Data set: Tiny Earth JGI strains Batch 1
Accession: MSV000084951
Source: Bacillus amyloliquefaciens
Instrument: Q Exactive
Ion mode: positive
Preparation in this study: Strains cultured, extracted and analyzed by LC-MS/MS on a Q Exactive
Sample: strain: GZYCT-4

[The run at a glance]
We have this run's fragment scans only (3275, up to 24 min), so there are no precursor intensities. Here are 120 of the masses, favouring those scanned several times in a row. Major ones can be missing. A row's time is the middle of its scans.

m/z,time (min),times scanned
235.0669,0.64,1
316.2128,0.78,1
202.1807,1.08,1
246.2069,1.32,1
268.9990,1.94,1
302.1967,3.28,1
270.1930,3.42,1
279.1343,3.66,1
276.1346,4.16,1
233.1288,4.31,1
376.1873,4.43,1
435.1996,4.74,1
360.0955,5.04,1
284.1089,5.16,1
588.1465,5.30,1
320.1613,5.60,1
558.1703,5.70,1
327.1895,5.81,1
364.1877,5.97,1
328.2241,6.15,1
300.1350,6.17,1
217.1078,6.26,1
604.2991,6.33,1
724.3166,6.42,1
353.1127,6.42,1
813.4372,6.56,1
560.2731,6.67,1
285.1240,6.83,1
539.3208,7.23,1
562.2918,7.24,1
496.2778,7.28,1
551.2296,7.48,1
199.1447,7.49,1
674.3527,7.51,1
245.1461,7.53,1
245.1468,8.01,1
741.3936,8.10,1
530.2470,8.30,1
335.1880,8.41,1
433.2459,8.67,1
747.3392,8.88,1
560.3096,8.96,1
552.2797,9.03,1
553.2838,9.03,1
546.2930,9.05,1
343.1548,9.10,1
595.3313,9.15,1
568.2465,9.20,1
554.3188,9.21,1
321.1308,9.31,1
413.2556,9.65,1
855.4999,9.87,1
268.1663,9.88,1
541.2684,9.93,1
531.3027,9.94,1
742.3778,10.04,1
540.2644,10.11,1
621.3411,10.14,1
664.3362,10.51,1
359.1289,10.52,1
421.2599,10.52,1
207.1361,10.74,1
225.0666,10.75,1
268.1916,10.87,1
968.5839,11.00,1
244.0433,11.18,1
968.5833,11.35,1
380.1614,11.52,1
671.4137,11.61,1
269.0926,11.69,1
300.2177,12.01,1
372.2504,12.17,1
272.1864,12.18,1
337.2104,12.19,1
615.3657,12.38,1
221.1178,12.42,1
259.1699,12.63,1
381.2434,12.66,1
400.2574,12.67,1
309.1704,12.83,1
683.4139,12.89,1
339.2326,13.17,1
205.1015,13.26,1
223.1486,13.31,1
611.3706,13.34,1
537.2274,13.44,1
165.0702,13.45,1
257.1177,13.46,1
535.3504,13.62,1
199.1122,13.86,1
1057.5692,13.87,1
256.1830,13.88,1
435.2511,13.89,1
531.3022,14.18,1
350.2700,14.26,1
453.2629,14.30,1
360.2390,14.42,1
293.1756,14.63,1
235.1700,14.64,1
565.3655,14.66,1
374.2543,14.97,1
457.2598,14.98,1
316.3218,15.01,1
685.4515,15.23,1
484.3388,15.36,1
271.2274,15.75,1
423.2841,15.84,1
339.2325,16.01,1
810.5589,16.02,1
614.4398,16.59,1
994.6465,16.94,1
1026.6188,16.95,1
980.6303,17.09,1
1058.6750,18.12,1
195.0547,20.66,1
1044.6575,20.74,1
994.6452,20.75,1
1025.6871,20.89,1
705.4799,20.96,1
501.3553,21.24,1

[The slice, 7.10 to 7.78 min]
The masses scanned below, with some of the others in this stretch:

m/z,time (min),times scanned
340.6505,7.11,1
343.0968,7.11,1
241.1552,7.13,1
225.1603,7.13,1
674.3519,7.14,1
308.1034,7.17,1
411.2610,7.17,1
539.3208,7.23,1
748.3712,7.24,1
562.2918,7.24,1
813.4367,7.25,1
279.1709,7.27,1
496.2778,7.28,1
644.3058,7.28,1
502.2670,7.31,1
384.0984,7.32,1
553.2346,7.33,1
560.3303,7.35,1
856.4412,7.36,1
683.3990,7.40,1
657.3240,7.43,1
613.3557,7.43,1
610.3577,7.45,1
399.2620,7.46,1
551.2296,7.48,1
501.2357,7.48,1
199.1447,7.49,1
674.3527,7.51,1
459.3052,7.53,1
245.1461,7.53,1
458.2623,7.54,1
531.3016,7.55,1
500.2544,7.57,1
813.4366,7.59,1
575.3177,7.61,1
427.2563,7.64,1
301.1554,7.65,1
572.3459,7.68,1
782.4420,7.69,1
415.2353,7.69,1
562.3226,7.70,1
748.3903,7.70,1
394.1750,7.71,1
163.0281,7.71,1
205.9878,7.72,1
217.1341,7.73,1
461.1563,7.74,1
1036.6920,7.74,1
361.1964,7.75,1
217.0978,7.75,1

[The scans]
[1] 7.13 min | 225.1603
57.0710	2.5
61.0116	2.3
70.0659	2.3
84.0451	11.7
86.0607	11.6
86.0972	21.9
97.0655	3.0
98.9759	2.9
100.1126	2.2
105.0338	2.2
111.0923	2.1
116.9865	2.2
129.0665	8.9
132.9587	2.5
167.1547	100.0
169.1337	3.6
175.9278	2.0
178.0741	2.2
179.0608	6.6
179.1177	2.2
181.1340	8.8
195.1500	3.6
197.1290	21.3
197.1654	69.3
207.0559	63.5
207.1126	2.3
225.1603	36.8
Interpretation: Best ion formula, uncertain: C12H21N2O2+. Estimated probability 0.89. Likely class: Carboxylic acids and derivatives.
Assigned peaks:
  84.0451: C4H6NO+
  86.0607: C4H8NO+
  86.0972: C5H12N+
  129.0665: C5H9N2O2+ (C7H12 lost)
  167.1547: C10H19N2+ (C2H2O2 lost)
  181.1340: C10H17N2O+ (C2H4O lost)
  197.1290: C10H17N2O2+ (C2H4 lost)
  197.1654: C11H21N2O+ (CO lost)
  225.1603: C12H21N2O2+ (precursor)

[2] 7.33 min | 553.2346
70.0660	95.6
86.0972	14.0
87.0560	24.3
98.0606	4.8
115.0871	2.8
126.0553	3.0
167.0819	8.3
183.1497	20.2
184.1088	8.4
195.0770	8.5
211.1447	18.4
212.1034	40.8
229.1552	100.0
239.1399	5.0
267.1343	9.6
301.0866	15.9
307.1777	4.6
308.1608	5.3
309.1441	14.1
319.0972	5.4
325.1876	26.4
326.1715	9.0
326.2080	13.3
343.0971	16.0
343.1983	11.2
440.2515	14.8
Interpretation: Best ion formula, uncertain: C25H37N4O8S+. Estimated probability 0.59.
Assigned peaks:
  70.0660: C4H8N+
  86.0972: C5H12N+
  87.0560: C3H7N2O+
  98.0606: C5H8NO+
  167.0819: C8H11N2O2+
  183.1497: C10H19N2O+
  184.1088: C8H14N3O2+
  195.0770: C9H11N2O3+
  211.1447: C11H19N2O2+
  212.1034: C9H14N3O3+
  229.1552: C11H21N2O3+
  239.1399: C12H19N2O3+
  267.1343: C13H19N2O4+
  307.1777: C15H23N4O3+
  308.1608: C15H22N3O4+
  309.1441: C19H21N2S+
  319.0972: C12H19N2O6S+
  326.1715: C15H24N3O5+
  326.2080: C16H28N3O4+
  343.1983: C15H27N4O5+

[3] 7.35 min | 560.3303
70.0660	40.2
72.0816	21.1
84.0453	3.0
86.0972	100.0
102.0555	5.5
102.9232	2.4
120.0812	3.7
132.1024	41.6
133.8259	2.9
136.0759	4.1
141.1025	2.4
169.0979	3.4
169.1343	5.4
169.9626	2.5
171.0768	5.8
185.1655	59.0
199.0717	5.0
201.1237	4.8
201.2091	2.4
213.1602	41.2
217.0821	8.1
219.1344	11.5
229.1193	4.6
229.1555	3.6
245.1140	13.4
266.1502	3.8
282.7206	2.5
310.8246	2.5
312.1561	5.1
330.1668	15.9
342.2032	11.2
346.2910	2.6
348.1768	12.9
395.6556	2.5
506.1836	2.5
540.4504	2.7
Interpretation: Ion C25H46N5O9+, likely [M+H]+ of C25H45N5O9; structure open. Estimated probability 0.89. Likely class: Carboxylic acids and derivatives.
Assigned peaks:
  70.0660: C4H8N+
  72.0816: C4H10N+
  86.0972: C5H12N+
  102.0555: C4H8NO2+
  132.1024: C6H14NO2+
  136.0759: C8H10NO+
  169.1343: C9H17N2O+
  171.0768: C7H11N2O3+
  185.1655: C10H21N2O+
  199.0717: C8H11N2O4+
  201.1237: C9H17N2O3+
  213.1602: C11H21N2O2+
  217.0821: C8H13N2O5+
  219.1344: C9H19N2O4+
  229.1193: C10H17N2O4+
  245.1140: C10H17N2O5+
  312.1561: C14H22N3O5+
  330.1668: C14H24N3O6+
  342.2032: C16H28N3O5+
  348.1768: C14H26N3O7+

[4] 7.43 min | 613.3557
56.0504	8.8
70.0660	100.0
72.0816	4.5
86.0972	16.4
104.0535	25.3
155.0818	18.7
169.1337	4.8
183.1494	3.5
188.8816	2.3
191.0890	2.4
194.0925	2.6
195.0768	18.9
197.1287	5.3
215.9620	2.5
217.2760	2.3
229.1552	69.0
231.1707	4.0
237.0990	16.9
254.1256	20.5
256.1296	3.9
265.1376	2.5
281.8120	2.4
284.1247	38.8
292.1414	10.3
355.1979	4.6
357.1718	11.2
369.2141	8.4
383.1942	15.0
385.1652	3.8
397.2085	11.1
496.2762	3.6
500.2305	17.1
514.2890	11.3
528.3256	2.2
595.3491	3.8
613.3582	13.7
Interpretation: Best ion formula, uncertain: C28H49N6O9+. This spectrum alone may not be enough to confirm it. Estimated probability 0.69.
Assigned peaks:
  56.0504: C3H6N+
  70.0660: C4H8N+
  72.0816: C4H10N+
  86.0972: C5H12N+
  155.0818: C7H11N2O2+
  169.1337: C9H17N2O+
  195.0768: C9H11N2O3+
  197.1287: C10H17N2O2+
  229.1552: C11H21N2O3+
  231.1707: C11H23N2O3+
  237.0990: C10H13N4O3+
  254.1256: C10H16N5O3+
  284.1247: C12H18N3O5+
  292.1414: C13H18N5O3+
  383.1942: C17H27N4O6+
  397.2085: C18H29N4O6+
  514.2890: C23H40N5O8+ (C5H9NO lost)
  613.3582: C28H49N6O9+ (precursor)

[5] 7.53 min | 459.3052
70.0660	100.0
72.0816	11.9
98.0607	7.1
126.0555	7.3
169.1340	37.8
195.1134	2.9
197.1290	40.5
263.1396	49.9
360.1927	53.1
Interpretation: By mass alone: 169.1340 C9H17N2O+, 126.0555 C6H8NO2+, 98.0607 C5H8NO+. Formula: undetermined. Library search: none.

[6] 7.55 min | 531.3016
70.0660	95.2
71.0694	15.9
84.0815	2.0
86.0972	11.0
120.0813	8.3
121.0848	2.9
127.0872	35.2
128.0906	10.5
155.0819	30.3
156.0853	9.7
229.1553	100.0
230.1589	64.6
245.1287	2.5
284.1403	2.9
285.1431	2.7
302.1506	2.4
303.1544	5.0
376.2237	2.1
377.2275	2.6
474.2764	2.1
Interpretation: Ion C27H40N5O6+, likely [M+H]+ of C27H39N5O6; structure open. Estimated probability 0.92. Likely class: Polypeptides. What was isolated is the M+1 isotope of that ion.

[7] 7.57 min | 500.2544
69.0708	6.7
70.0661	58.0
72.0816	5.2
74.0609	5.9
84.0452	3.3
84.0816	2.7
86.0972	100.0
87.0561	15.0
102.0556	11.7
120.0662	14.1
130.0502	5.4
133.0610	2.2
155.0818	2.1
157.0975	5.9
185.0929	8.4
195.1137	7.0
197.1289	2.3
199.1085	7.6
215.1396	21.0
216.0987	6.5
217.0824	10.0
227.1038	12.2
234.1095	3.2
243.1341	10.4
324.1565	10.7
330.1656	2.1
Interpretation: By mass alone: 157.0975 C7H13N2O2+, 130.0502 C5H8NO3+, 120.0662 C4H10NO3+, 102.0556 C4H8NO2+, 87.0561 C3H7N2O+, 86.0972 C5H12N+. Formula: undetermined. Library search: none.

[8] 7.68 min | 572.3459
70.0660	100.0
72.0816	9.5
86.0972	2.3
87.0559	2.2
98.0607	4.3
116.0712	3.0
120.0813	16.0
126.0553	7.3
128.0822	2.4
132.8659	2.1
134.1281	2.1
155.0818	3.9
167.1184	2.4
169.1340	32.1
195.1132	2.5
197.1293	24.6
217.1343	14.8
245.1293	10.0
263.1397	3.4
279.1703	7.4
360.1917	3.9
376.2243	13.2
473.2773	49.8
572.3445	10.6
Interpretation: [M+H]+ of C30H45N5O6; a weak lead is CC(C)CC(NC(=O)C(Cc1ccccc1)NC(=O)C1CCCN1C(=O)C1CCCN1C(=O)C(N)C(C)C)C(=O)O or something close to it. Estimated probability 0.50. Likely class: Polypeptides.
Assigned peaks:
  70.0660: C4H8N+
  72.0816: C4H10N+
  98.0607: C5H8NO+
  120.0813: C8H10N+
  126.0553: C6H8NO2+
  169.1340: C9H17N2O+
  197.1293: C10H17N2O2+
  217.1343: C13H17N2O+
  245.1293: C14H17N2O2+
  376.2243: C20H30N3O4+
  473.2773: C25H37N4O5+ (C5H9NO lost)
  572.3445: C30H46N5O6+ (precursor)

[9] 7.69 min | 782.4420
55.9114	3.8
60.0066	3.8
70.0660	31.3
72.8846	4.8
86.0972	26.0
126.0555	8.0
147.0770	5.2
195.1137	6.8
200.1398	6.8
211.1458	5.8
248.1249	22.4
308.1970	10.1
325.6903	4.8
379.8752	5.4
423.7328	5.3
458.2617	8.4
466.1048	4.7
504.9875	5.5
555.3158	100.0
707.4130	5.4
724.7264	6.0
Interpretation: [M+H]+ of C35H59N9O11; a weak lead is CCC(C)C(NC(=O)C(N)CC(N)=O)C(=O)N1CCCC1C(=O)N1CCCC1C(=O)NC(CC(C)C)C(=O)NC(C(=O)NC(CCC(N)=O)C(=O)O)C(C)O or something close to it. Estimated probability 0.52. Likely class: Polypeptides.
Assigned peaks:
  70.0660: C4H8N+
  86.0972: C5H12N+
  126.0555: C6H8NO2+
  147.0770: C5H11N2O3+
  195.1137: C10H15N2O2+
  200.1398: C9H18N3O2+
  211.1458: C11H19N2O2+
  248.1249: C9H18N3O5+
  308.1970: C14H24N6O2+•
  555.3158: C25H43N6O8+

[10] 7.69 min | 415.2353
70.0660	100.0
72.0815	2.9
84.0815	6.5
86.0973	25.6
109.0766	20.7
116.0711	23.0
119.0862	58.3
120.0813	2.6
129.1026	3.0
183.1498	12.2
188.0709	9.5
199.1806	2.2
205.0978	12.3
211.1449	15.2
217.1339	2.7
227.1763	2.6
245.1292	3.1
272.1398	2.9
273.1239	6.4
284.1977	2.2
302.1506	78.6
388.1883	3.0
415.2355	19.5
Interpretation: [M+H]+ of C22H30N4O4; a weak lead is CCC(C)C(N)C(=O)N1CCCC1C(=O)NC(Cc1c[nH]c2ccccc12)C(=O)O or something close to it. Estimated probability 0.51. Likely class: Carboxylic acids and derivatives.
Assigned peaks:
  70.0660: C4H8N+
  84.0815: C5H10N+
  86.0973: C5H12N+
  109.0766: C6H9N2+
  116.0711: C5H10NO2+
  119.0862: C9H11+
  183.1498: C10H19N2O+
  188.0709: C11H10NO2+
  205.0978: C11H13N2O2+
  211.1449: C11H19N2O2+
  273.1239: C15H17N2O3+
  302.1506: C16H20N3O3+
  415.2355: C22H31N4O4+ (precursor)

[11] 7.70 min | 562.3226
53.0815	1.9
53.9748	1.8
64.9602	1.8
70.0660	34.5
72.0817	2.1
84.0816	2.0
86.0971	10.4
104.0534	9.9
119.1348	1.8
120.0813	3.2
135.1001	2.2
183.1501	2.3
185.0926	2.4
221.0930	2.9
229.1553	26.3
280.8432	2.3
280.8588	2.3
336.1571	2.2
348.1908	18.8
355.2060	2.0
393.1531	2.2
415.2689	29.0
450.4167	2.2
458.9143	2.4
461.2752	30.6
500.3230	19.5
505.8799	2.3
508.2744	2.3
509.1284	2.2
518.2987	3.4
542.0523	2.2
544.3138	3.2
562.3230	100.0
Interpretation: [M+Na]+ of C26H45N5O7; a weak lead is CCC(C)C(N)C(=O)N1CCCC1C(=O)N1CCCC1C(=O)NC(CC(C)C)C(=O)NC(C(=O)O)C(C)O or something close to it. Estimated probability 0.52. Likely class: Polypeptides.
Assigned peaks:
  70.0660: C4H8N+
  72.0817: C4H10N+
  84.0816: C5H10N+
  86.0971: C5H12N+
  120.0813: C8H10N+
  183.1501: C10H19N2O+
  185.0926: C8H13N2O3+
  221.0930: C11H13N2O3+
  229.1553: C11H21N2O3+
  336.1571: C16H22N3O5+
  348.1908: C16H27N3NaO4+
  461.2752: C22H38N4NaO5+
  500.3230: C25H43N5NaO4+ (CH2O3 lost)
  544.3138: C26H43N5NaO6+ (H2O lost)
  562.3230: C26H45N5NaO7+ (precursor)
Structure candidates for C26H45N5O7 [M+Na]+, most likely first:
  CCC(C)C(N)C(=O)N1CCCC1C(=O)N1CCCC1C(=O)NC(CC(C)C)C(=O)NC(C(=O)O)C(C)O (0.26)
  CCC(C)C(N)C(=O)N1CCCC1C(=O)N1CCCC1C(=O)NC(C(=O)NC(C(=O)O)C(C)O)C(C)CC (in silico) (0.05)
  CC(C)CC(N)C(=O)N1CCCC1C(=O)N1CCCC1C(=O)NC(CC(C)C)C(=O)NC(C(=O)O)C(C)O (in silico) (0.03)
  CCC(C)C(NC(=O)C1CCCN1C(=O)C1CCCN1C(=O)C(N)CC(C)C)C(=O)NC(C(=O)O)C(C)O (in silico) (0.03)
  other (0.63)

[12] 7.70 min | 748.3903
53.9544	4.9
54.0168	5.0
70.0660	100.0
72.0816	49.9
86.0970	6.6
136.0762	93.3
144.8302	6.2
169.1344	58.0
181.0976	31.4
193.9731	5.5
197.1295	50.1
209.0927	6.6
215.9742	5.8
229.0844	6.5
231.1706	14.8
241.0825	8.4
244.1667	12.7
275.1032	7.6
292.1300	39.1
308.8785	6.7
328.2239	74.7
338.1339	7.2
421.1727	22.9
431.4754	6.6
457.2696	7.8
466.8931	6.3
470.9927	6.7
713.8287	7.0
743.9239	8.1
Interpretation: [M+H]+ of C35H53N7O11; a weak lead is CC(C)CC(NC(=O)C(NC(=O)C1CCCN1C(=O)C(CCC(=O)O)NC(=O)C(CCC(N)=O)NC(=O)C(N)Cc1ccc(O)cc1)C(C)C)C(=O)O or something close to it. Estimated probability 0.53. Likely class: Carboxylic acids and derivatives.
Assigned peaks:
  70.0660: C4H8N+
  72.0816: C4H10N+
  86.0970: C5H12N+
  136.0762: C8H10NO+
  169.1344: C9H17N2O+
  181.0976: C9H13N2O2+
  197.1295: C10H17N2O2+
  209.0927: C10H13N2O3+
  229.0844: C10H9N6O+
  231.1706: C11H23N2O3+
  241.0825: C10H13N2O5+
  244.1667: C11H22N3O3+
  275.1032: C14H15N2O4+
  292.1300: C14H18N3O4+
  328.2239: C16H30N3O4+

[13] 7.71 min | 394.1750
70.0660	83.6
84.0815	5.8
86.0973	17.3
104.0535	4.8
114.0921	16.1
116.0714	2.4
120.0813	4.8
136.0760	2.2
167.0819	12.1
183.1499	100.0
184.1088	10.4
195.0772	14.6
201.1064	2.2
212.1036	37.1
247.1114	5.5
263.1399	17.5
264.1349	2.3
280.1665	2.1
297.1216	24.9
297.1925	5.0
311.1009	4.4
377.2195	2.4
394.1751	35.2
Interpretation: Ion C20H25N3NaO4+, likely [M+Na]+ of C20H25N3O4; structure open. This scan alone may not settle the call. Estimated probability 0.71.
Assigned peaks:
  70.0660: C4H8N+
  84.0815: C5H10N+
  86.0973: C5H12N+
  114.0921: C6H12NO+
  120.0813: C8H10N+
  167.0819: C8H11N2O2+
  183.1499: C10H19N2O+
  184.1088: C8H14N3O2+
  195.0772: C9H11N2O3+
  212.1036: C9H14N3O3+
  263.1399: C14H19N2O3+
  297.1216: C15H18N2NaO3+ (C5H7NO lost)
  311.1009: C15H16N2NaO4+ (C5H9N lost)
  394.1751: C20H25N3NaO4+ (precursor)

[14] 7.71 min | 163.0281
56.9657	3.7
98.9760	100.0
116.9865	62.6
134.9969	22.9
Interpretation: Likely inorganic or metal-containing ion. Estimated probability 0.80.

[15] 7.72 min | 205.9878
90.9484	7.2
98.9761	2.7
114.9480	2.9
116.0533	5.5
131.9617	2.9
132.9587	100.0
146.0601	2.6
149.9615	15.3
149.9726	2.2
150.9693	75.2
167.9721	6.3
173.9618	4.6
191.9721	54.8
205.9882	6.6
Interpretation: Likely inorganic or metal-containing ion. Estimated probability 0.80.

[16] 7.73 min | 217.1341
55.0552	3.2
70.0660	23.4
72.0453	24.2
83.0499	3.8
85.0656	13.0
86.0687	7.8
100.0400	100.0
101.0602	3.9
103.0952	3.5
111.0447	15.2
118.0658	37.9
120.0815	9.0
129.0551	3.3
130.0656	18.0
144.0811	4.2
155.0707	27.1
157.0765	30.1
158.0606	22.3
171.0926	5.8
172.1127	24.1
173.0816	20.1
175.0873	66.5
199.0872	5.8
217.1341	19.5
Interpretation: Ion formula C13H17N2O+; adduct and structure open. Estimated probability 0.93.
Assigned peaks:
  70.0660: C4H8N+
  72.0453: C3H6NO+
  85.0656: C5H9O+
  118.0658: C8H8N+ (C5H9NO lost)
  120.0815: C8H10N+ (C5H7NO lost)
  130.0656: C9H8N+ (C4H9NO lost)
  144.0811: C10H10N+ (C3H7NO lost)
  157.0765: C10H9N2+ (C3H8O lost)
  158.0606: C10H8NO+ (C3H9N lost)
  171.0926: C11H11N2+ (C2H6O lost)
  172.1127: C12H14N+ (CH3NO lost)
  175.0873: C10H11N2O+ (C3H6 lost)
  217.1341: C13H17N2O+ (precursor)

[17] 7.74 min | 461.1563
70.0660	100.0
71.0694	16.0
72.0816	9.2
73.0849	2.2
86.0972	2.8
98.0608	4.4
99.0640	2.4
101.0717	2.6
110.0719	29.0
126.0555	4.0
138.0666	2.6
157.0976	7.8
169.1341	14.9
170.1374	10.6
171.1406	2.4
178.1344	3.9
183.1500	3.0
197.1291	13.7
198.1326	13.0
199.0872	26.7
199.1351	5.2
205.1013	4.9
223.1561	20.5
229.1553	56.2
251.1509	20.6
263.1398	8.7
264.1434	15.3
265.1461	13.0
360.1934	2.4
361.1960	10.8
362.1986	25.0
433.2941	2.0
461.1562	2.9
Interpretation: By mass alone: 169.1341 C9H17N2O+, 157.0976 C7H13N2O2+, 110.0719 C5H8N3+. Formula: undetermined. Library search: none.

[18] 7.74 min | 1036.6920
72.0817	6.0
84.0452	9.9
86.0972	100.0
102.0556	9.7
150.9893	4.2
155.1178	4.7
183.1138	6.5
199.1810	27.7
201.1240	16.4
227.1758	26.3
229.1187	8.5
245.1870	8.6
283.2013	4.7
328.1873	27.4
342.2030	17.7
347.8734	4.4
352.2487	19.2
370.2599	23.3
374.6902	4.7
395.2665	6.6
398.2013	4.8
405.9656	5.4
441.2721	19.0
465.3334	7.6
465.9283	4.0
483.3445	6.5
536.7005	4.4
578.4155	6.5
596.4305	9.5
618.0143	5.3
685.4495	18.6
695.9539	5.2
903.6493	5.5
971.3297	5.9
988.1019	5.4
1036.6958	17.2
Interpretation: Ion C53H94N7O13+, likely [M+H]+ of C53H93N7O13; structure open. Estimated probability 0.96. Likely class: Peptidomimetics.
Assigned peaks:
  72.0817: C4H10N+
  84.0452: C4H6NO+
  86.0972: C5H12N+
  102.0556: C4H8NO2+
  155.1178: C8H15N2O+
  183.1138: C9H15N2O2+
  199.1810: C11H23N2O+
  201.1240: C9H17N2O3+
  227.1758: C12H23N2O2+
  229.1187: C10H17N2O4+
  245.1870: C12H25N2O3+
  328.1873: C15H26N3O5+
  342.2030: C16H28N3O5+
  352.2487: C20H34NO4+
  370.2599: C20H36NO5+
  398.2013: C12H28N7O8+
  465.3334: C26H45N2O5+
  483.3445: C26H47N2O6+
  578.4155: C27H56N5O8+
  685.4495: C32H65N2O13+
  1036.6958: C53H94N7O13+ (precursor)

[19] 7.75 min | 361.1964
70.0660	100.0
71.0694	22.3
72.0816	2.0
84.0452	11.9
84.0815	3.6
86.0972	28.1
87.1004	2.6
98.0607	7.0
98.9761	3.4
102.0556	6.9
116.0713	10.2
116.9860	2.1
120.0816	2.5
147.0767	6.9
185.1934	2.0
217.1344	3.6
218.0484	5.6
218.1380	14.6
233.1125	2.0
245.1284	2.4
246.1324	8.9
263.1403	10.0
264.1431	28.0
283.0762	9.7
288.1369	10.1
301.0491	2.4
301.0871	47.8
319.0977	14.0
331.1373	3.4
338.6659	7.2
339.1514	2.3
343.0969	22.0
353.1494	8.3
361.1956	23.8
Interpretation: [M+H]+ of C19H25N3O4; a weak lead is Pro-Pro-Phe, O=C(O)C(Cc1ccccc1)NC(=O)C1CCCN1C(=O)C1CCCN1 or something close to it. Estimated probability 0.67. Likely class: Polypeptides. What was isolated is the M+1 isotope of that ion.

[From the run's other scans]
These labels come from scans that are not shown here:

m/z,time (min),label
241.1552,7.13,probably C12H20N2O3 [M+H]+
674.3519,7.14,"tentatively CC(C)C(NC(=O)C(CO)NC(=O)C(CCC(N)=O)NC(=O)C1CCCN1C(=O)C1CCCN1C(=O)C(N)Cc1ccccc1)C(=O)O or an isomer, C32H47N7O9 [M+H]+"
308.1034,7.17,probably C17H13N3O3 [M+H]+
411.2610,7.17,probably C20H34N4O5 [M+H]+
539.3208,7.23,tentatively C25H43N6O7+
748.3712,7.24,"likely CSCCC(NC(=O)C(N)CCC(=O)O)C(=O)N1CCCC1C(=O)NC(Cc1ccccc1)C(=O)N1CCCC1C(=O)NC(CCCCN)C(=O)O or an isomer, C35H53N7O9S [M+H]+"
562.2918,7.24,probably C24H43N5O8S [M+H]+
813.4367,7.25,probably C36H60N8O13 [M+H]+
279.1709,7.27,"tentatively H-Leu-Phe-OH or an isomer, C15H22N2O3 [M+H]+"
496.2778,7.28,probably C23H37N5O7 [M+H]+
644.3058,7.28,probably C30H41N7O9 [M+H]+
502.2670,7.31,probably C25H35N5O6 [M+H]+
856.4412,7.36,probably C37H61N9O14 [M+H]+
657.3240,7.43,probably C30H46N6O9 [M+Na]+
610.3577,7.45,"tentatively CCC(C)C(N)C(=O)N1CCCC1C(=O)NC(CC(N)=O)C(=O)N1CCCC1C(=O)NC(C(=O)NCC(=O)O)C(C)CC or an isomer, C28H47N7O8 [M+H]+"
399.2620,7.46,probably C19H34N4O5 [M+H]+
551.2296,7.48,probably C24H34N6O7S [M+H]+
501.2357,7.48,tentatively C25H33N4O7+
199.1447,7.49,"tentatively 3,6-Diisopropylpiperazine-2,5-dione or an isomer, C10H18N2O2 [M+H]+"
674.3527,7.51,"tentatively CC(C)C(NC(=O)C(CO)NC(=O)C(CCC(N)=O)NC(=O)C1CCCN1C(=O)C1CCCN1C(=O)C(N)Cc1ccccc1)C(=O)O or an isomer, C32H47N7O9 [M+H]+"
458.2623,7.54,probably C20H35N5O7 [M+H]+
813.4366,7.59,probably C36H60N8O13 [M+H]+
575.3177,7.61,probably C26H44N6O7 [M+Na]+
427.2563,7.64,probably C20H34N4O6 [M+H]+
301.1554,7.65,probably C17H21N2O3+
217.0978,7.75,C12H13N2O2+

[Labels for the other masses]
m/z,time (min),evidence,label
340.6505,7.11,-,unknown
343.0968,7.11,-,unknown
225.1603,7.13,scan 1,tentatively C12H21N2O2+
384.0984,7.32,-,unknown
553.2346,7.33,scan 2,tentatively C25H37N4O8S+
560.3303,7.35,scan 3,probably C25H45N5O9 [M+H]+
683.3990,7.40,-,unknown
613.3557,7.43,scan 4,tentatively C28H49N6O9+
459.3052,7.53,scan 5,unknown
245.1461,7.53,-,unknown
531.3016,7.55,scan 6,perhaps an isotope peak of C27H40N5O6+
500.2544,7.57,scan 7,unknown
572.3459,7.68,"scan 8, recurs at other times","tentatively CC(C)CC(NC(=O)C(Cc1ccccc1)NC(=O)C1CCCN1C(=O)C1CCCN1C(=O)C(N)C(C)C)C(=O)O or an isomer, C30H45N5O6 [M+H]+ (perhaps background, or a peak's tail)"
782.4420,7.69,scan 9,"tentatively CCC(C)C(NC(=O)C(N)CC(N)=O)C(=O)N1CCCC1C(=O)N1CCCC1C(=O)NC(CC(C)C)C(=O)NC(C(=O)NC(CCC(N)=O)C(=O)O)C(C)O or an isomer, C35H59N9O11 [M+H]+"
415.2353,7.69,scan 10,"tentatively CCC(C)C(N)C(=O)N1CCCC1C(=O)NC(Cc1c[nH]c2ccccc12)C(=O)O or an isomer, C22H30N4O4 [M+H]+"
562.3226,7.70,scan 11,"tentatively CCC(C)C(N)C(=O)N1CCCC1C(=O)N1CCCC1C(=O)NC(CC(C)C)C(=O)NC(C(=O)O)C(C)O or an isomer, C26H45N5O7 [M+Na]+"
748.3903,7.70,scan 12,"tentatively CC(C)CC(NC(=O)C(NC(=O)C1CCCN1C(=O)C(CCC(=O)O)NC(=O)C(CCC(N)=O)NC(=O)C(N)Cc1ccc(O)cc1)C(C)C)C(=O)O or an isomer, C35H53N7O11 [M+H]+"
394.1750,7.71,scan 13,probably C20H25N3O4 [M+Na]+
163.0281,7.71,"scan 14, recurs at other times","probably an inorganic or metal-containing ion (perhaps background, or a peak's tail)"
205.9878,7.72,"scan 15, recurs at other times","probably an inorganic or metal-containing ion (perhaps background, or a peak's tail)"
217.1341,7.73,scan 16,C13H17N2O+
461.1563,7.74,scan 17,unknown
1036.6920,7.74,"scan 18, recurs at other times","probably C53H93N7O13 [M+H]+ (perhaps background, or a peak's tail)"
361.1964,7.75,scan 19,perhaps an isotope peak of C19H26N3O4+